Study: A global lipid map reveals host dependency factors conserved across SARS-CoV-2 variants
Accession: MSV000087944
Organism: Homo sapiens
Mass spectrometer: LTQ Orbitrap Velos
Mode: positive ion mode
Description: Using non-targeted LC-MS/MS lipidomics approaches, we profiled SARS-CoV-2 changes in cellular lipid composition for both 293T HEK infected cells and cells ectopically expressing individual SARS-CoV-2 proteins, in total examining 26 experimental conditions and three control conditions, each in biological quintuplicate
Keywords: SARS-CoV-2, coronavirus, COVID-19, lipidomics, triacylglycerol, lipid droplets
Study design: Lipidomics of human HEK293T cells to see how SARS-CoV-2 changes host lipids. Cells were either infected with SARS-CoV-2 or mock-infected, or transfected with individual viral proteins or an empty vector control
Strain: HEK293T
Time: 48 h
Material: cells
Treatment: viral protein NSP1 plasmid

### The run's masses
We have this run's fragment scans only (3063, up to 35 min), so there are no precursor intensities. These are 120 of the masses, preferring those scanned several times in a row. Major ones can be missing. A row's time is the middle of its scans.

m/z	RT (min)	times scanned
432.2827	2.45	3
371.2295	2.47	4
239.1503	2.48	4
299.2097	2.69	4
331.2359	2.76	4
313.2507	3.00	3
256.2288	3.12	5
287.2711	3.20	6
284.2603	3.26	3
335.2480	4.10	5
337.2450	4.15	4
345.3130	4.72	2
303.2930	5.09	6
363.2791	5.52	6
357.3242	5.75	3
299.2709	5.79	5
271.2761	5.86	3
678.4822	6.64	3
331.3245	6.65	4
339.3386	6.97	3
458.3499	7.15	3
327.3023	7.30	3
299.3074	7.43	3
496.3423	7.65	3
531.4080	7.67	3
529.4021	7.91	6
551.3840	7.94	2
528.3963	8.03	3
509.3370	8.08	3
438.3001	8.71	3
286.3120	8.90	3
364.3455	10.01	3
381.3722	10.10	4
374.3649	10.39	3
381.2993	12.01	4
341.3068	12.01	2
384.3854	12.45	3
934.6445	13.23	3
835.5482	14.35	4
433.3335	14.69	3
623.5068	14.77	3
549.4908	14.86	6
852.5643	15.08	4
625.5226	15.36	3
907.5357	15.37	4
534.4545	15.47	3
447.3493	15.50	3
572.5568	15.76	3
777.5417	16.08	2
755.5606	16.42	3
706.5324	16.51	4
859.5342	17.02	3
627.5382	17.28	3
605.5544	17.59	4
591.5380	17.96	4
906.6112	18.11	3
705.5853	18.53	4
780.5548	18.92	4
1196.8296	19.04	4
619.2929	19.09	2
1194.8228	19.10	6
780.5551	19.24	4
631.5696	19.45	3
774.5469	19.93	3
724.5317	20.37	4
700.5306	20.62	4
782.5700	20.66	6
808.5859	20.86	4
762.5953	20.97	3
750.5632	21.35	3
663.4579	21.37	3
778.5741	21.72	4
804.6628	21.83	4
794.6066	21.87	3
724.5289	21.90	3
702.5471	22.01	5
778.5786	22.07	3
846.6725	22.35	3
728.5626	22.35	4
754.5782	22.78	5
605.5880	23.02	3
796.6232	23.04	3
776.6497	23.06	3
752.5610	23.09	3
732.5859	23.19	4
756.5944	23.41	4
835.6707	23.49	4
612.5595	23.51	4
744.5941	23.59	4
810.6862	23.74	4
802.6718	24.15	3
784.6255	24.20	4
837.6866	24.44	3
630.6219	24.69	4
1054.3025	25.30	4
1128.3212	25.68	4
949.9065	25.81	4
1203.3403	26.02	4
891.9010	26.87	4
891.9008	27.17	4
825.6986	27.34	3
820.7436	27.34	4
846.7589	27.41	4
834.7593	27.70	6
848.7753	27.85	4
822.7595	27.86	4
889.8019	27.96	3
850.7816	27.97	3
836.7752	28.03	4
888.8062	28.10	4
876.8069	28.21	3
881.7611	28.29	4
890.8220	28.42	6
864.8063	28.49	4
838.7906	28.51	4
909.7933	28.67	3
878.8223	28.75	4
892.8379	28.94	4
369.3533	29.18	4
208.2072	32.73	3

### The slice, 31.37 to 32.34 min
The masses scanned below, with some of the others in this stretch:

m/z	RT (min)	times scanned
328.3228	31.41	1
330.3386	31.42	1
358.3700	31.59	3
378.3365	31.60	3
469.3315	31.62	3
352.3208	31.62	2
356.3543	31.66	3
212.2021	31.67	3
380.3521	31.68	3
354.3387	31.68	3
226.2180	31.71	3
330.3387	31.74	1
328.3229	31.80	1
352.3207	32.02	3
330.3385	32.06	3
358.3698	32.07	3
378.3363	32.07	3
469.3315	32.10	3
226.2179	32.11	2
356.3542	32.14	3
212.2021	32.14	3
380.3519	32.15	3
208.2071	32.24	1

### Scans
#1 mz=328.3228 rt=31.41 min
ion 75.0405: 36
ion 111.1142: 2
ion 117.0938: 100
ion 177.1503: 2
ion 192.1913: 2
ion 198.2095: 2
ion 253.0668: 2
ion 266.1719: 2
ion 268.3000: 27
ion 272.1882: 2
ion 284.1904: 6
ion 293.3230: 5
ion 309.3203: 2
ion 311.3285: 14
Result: Best ion formula, uncertain: C20H42NO2+. Much of the strong signal is not assigned to this ion.

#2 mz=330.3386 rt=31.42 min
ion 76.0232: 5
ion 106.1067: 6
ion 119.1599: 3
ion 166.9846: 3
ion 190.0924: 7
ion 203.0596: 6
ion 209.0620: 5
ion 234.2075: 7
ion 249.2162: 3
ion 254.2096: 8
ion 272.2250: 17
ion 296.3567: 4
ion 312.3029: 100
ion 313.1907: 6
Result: The ion is C20H44NO2+.

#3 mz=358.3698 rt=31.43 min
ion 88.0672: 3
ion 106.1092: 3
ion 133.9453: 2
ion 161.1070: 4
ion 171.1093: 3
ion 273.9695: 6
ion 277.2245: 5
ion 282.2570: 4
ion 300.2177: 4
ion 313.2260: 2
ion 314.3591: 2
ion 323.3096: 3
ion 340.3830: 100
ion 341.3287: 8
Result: The ion is C22H48NO2+. This scan alone may not settle the call.

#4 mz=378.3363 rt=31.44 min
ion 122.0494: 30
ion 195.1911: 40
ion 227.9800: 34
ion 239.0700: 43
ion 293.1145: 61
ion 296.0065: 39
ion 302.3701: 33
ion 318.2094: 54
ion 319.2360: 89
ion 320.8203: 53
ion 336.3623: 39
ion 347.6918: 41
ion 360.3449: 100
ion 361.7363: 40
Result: Best ion formula, uncertain: C22H45NNaO2+. Another ion of the same compound would help confirm this. Much of the strong signal is not assigned to this ion.

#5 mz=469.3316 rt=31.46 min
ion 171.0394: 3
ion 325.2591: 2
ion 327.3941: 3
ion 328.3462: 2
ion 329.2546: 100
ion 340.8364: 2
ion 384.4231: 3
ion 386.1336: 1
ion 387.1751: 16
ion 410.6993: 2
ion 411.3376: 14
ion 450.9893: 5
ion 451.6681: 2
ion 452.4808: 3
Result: Best ion formula, uncertain: C28H46NaO4+. This scan alone may not settle the call. Much of the strong signal is not assigned to this ion.

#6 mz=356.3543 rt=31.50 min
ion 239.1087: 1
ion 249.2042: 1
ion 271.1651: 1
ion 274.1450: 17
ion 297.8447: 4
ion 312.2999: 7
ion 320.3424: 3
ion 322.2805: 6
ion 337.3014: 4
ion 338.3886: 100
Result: The ion is C22H46NO2+. Much of the strong signal is not assigned to this ion.

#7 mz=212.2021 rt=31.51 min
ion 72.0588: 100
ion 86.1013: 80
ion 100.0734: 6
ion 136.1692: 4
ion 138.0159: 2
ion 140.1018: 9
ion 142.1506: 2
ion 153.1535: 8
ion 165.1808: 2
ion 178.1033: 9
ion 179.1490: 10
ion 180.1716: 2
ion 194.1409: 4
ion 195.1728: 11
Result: Best ion formula, uncertain: C13H26NO+. Much of the strong signal is not assigned to this ion.

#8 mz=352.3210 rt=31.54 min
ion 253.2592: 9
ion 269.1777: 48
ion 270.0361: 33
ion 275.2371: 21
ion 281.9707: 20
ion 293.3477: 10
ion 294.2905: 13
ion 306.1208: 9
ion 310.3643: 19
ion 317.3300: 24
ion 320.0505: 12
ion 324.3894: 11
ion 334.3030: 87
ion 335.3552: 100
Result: Best ion formula, uncertain: C20H43NNaO2+. Another ion of the same compound would help confirm this. Much of the strong signal is not assigned to this ion.

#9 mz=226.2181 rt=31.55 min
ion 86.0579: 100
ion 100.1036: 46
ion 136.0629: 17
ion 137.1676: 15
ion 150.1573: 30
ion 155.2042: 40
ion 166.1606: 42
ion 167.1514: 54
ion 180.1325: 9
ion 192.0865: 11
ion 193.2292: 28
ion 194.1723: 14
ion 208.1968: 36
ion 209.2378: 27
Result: Best ion formula, uncertain: C14H28NO+. This scan alone may not settle the call. Much of the strong signal is not assigned to this ion.

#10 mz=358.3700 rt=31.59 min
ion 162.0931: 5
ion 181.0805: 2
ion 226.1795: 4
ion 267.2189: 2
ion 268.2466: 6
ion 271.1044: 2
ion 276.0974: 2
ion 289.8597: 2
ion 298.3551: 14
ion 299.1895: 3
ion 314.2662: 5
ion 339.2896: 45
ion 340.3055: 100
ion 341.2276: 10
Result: Best ion formula, uncertain: C22H48NO2+.

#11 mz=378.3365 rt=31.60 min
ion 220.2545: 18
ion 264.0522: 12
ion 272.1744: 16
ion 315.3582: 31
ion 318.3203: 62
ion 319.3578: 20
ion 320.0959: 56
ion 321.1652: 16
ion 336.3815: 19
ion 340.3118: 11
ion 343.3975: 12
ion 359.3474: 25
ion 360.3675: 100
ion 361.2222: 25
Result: The ion is C22H45NNaO2+. Another ion of the same compound would help confirm this. Much of the strong signal is not assigned to this ion.

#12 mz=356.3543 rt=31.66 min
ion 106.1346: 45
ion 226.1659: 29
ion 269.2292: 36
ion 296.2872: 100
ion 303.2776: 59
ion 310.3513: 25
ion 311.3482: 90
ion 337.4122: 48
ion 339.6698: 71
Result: Best ion formula, uncertain: C22H46NO2+.

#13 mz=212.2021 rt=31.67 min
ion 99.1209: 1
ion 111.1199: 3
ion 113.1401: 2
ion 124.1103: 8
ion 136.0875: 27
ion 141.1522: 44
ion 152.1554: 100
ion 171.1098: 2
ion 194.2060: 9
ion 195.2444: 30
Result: Likely formula C13H25NO ([M+H]+, ion C13H26NO+).

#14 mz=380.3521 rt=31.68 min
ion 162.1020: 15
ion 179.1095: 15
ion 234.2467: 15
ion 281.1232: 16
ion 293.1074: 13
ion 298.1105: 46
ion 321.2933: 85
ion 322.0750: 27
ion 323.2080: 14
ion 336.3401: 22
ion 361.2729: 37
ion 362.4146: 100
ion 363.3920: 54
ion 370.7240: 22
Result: Best ion formula, uncertain: C22H47NNaO2+. Another ion of the same compound would help confirm this. Much of the strong signal is not assigned to this ion.

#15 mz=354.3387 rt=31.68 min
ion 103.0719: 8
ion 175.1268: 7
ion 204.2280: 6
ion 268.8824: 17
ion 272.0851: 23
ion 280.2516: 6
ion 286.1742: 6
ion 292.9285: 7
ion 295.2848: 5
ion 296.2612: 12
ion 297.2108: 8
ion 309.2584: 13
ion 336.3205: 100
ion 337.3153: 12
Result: Best ion formula, uncertain: C22H44NO2+. Much of the strong signal is not assigned to this ion.

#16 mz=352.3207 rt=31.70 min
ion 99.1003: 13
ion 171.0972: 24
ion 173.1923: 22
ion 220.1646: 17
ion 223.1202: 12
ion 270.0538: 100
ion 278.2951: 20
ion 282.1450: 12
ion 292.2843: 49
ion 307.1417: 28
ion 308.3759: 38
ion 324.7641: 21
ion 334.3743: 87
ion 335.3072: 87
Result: Best ion formula, uncertain: C20H43NNaO2+. Another ion of the same compound would help confirm this. Much of the strong signal is not assigned to this ion.

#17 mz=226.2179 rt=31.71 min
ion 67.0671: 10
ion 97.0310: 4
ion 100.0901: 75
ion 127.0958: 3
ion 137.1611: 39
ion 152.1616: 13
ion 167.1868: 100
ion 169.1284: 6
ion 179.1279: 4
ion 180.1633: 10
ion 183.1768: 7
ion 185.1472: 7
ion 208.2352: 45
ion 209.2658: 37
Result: Best ion formula, uncertain: C14H28NO+. This scan alone may not settle the call. Much of the strong signal is not assigned to this ion.

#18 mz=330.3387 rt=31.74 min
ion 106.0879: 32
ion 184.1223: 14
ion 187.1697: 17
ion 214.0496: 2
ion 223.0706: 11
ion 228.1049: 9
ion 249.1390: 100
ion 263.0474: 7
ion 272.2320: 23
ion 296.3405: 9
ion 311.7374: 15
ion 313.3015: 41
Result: Best ion formula, uncertain: C20H44NO2+. Much of the strong signal is not assigned to this ion.

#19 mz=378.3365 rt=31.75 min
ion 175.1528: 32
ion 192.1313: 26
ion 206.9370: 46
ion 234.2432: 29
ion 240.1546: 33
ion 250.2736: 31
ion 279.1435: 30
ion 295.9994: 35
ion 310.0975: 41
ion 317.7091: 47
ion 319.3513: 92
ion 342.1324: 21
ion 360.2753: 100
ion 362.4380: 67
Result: Best ion formula, uncertain: C22H45NNaO2+. Another ion of the same compound would help confirm this. Much of the strong signal is not assigned to this ion.

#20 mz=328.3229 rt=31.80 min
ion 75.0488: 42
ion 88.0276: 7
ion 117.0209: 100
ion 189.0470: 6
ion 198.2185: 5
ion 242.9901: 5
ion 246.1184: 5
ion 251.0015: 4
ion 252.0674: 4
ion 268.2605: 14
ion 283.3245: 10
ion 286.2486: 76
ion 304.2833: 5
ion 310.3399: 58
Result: The ion is C20H42NO2+. Much of the strong signal is not assigned to this ion.

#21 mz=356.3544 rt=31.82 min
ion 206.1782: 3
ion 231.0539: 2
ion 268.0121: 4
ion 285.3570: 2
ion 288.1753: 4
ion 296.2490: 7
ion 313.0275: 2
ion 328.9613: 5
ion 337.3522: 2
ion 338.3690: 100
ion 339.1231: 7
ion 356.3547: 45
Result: Best ion formula, uncertain: C22H46NO2+. Much of the strong signal is not assigned to this ion.

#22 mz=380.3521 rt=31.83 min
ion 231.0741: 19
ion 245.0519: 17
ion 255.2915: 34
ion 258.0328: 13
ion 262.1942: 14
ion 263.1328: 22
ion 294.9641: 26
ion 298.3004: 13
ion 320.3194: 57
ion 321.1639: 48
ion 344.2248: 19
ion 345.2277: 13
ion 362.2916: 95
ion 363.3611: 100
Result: Best ion formula, uncertain: C22H47NNaO2+. Another ion of the same compound would help confirm this.

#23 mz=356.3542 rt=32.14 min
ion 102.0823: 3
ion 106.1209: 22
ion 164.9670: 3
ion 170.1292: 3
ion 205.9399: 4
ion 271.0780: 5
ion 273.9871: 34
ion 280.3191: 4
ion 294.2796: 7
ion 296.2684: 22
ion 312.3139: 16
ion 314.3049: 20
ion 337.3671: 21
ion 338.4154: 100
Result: The ion is C22H46NO2+. Much of the strong signal is not assigned to this ion.

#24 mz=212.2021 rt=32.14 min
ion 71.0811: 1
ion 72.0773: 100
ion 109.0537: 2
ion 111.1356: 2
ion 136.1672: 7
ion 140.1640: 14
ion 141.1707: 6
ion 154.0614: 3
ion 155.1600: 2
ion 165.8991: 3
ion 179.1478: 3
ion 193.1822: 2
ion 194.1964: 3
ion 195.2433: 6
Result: Best ion formula, uncertain: C13H26NO+. Much of the strong signal is not assigned to this ion.

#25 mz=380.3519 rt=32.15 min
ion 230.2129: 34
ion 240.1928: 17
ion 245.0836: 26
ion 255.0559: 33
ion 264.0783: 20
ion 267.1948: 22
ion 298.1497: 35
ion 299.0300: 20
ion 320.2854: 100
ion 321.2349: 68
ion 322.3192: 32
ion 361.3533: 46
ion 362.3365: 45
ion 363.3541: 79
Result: The ion is C22H47NNaO2+. Another ion of the same compound would help confirm this. Much of the strong signal is not assigned to this ion.

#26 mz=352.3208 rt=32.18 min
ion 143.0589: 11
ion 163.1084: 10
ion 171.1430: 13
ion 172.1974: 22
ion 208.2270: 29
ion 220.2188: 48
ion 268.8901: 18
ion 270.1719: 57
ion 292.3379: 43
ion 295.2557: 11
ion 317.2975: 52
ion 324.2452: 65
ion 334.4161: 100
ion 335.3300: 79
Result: Best ion formula, uncertain: C20H43NNaO2+. Another ion of the same compound would help confirm this. Much of the strong signal is not assigned to this ion.

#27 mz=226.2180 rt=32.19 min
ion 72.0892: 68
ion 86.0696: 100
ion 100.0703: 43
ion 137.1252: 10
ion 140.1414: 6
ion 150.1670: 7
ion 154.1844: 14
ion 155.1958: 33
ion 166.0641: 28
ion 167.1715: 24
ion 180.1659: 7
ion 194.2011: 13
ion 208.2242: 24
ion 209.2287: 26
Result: Best ion formula, uncertain: C14H28NO+. This scan alone may not settle the call. Much of the strong signal is not assigned to this ion.

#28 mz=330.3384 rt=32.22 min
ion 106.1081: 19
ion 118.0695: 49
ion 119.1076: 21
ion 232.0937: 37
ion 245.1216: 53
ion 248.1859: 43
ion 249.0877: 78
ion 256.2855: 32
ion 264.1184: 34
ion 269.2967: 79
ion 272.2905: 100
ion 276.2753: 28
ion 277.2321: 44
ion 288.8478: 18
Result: The ion is C20H44NO2+. Much of the strong signal is not assigned to this ion.

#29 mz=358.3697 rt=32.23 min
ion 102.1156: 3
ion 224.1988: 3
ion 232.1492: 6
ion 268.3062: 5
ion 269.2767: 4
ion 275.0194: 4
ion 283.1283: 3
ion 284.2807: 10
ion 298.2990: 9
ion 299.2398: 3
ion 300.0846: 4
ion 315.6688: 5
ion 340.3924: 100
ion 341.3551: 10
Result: Best ion formula, uncertain: C22H48NO2+. Much of the strong signal is not assigned to this ion.

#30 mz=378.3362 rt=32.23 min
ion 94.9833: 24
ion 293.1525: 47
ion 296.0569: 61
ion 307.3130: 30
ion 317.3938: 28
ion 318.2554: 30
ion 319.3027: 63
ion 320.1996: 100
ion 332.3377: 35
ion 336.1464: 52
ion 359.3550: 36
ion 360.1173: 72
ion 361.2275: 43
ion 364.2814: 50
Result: Best ion formula, uncertain: C22H45NNaO2+. Another ion of the same compound would help confirm this. Much of the strong signal is not assigned to this ion.

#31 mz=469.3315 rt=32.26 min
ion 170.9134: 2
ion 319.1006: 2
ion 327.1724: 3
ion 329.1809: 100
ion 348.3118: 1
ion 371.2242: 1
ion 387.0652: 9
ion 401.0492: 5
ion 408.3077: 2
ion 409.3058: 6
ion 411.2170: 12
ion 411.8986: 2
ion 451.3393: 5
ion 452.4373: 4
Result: Best ion formula, uncertain: C28H46NaO4+. This scan alone may not settle the call. Much of the strong signal is not assigned to this ion.

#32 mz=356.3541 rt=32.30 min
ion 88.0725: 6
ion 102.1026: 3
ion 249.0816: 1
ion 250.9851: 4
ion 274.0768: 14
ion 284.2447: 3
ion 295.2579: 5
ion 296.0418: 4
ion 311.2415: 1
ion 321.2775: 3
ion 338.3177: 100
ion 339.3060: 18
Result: Best ion formula, uncertain: C22H46NO2+. This scan alone may not settle the call.

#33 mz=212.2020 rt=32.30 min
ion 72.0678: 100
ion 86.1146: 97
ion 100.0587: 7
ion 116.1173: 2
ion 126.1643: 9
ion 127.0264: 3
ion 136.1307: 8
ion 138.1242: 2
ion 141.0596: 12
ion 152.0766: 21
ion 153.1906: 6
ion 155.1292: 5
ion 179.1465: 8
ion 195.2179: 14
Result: Best ion formula, uncertain: C13H26NO+. This scan alone may not settle the call. Much of the strong signal is not assigned to this ion.

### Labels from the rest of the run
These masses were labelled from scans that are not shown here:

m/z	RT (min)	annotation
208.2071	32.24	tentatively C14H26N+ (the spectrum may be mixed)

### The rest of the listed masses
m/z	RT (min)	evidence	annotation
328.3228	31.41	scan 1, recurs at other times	tentatively C20H42NO2+ (the spectrum may be mixed) (perhaps background, or a peak's tail)
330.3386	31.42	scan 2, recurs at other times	probably C20H44NO2+ (perhaps background, or a peak's tail)
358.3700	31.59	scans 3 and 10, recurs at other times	probably C22H48NO2+ (perhaps background, or a peak's tail)
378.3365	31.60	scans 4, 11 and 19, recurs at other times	tentatively C22H45NNaO2+ (the spectrum may be mixed) (perhaps background, or a peak's tail)
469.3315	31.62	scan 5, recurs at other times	tentatively C28H46NaO4+ (the spectrum may be mixed) (perhaps background, or a peak's tail)
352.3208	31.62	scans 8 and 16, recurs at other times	tentatively C20H43NNaO2+ (the spectrum may be mixed) (perhaps background, or a peak's tail)
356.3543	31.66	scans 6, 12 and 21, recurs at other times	probably C22H46NO2+ (the spectrum may be mixed) (perhaps background, or a peak's tail)
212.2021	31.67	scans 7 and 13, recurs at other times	probably C13H25NO [M+H]+ (perhaps background, or a peak's tail)
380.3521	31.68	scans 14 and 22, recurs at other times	tentatively C22H47NNaO2+ (the spectrum may be mixed) (perhaps background, or a peak's tail)
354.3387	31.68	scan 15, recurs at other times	tentatively C22H44NO2+ (the spectrum may be mixed) (perhaps background, or a peak's tail)
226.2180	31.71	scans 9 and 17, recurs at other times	tentatively C14H28NO+ (the spectrum may be mixed) (perhaps background, or a peak's tail)
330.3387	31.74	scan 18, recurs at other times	tentatively C20H44NO2+ (the spectrum may be mixed) (perhaps background, or a peak's tail)
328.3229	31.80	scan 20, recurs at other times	probably C20H42NO2+ (the spectrum may be mixed) (perhaps background, or a peak's tail)
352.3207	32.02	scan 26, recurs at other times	tentatively C20H43NNaO2+ (the spectrum may be mixed) (perhaps background, or a peak's tail)
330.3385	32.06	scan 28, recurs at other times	probably C20H44NO2+ (the spectrum may be mixed) (perhaps background, or a peak's tail)
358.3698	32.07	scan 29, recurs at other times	tentatively C22H48NO2+ (the spectrum may be mixed) (perhaps background, or a peak's tail)
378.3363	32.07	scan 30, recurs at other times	tentatively C22H45NNaO2+ (the spectrum may be mixed) (perhaps background, or a peak's tail)
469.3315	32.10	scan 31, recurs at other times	tentatively C28H46NaO4+ (the spectrum may be mixed) (perhaps background, or a peak's tail)
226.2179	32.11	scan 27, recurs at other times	tentatively C14H28NO+ (the spectrum may be mixed) (perhaps background, or a peak's tail)
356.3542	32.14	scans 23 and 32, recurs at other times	probably C22H46NO2+ (the spectrum may be mixed) (perhaps background, or a peak's tail)
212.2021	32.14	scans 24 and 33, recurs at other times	tentatively C13H26NO+ (the spectrum may be mixed) (perhaps background, or a peak's tail)
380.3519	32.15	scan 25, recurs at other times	probably C22H47NNaO2+ (the spectrum may be mixed) (perhaps background, or a peak's tail)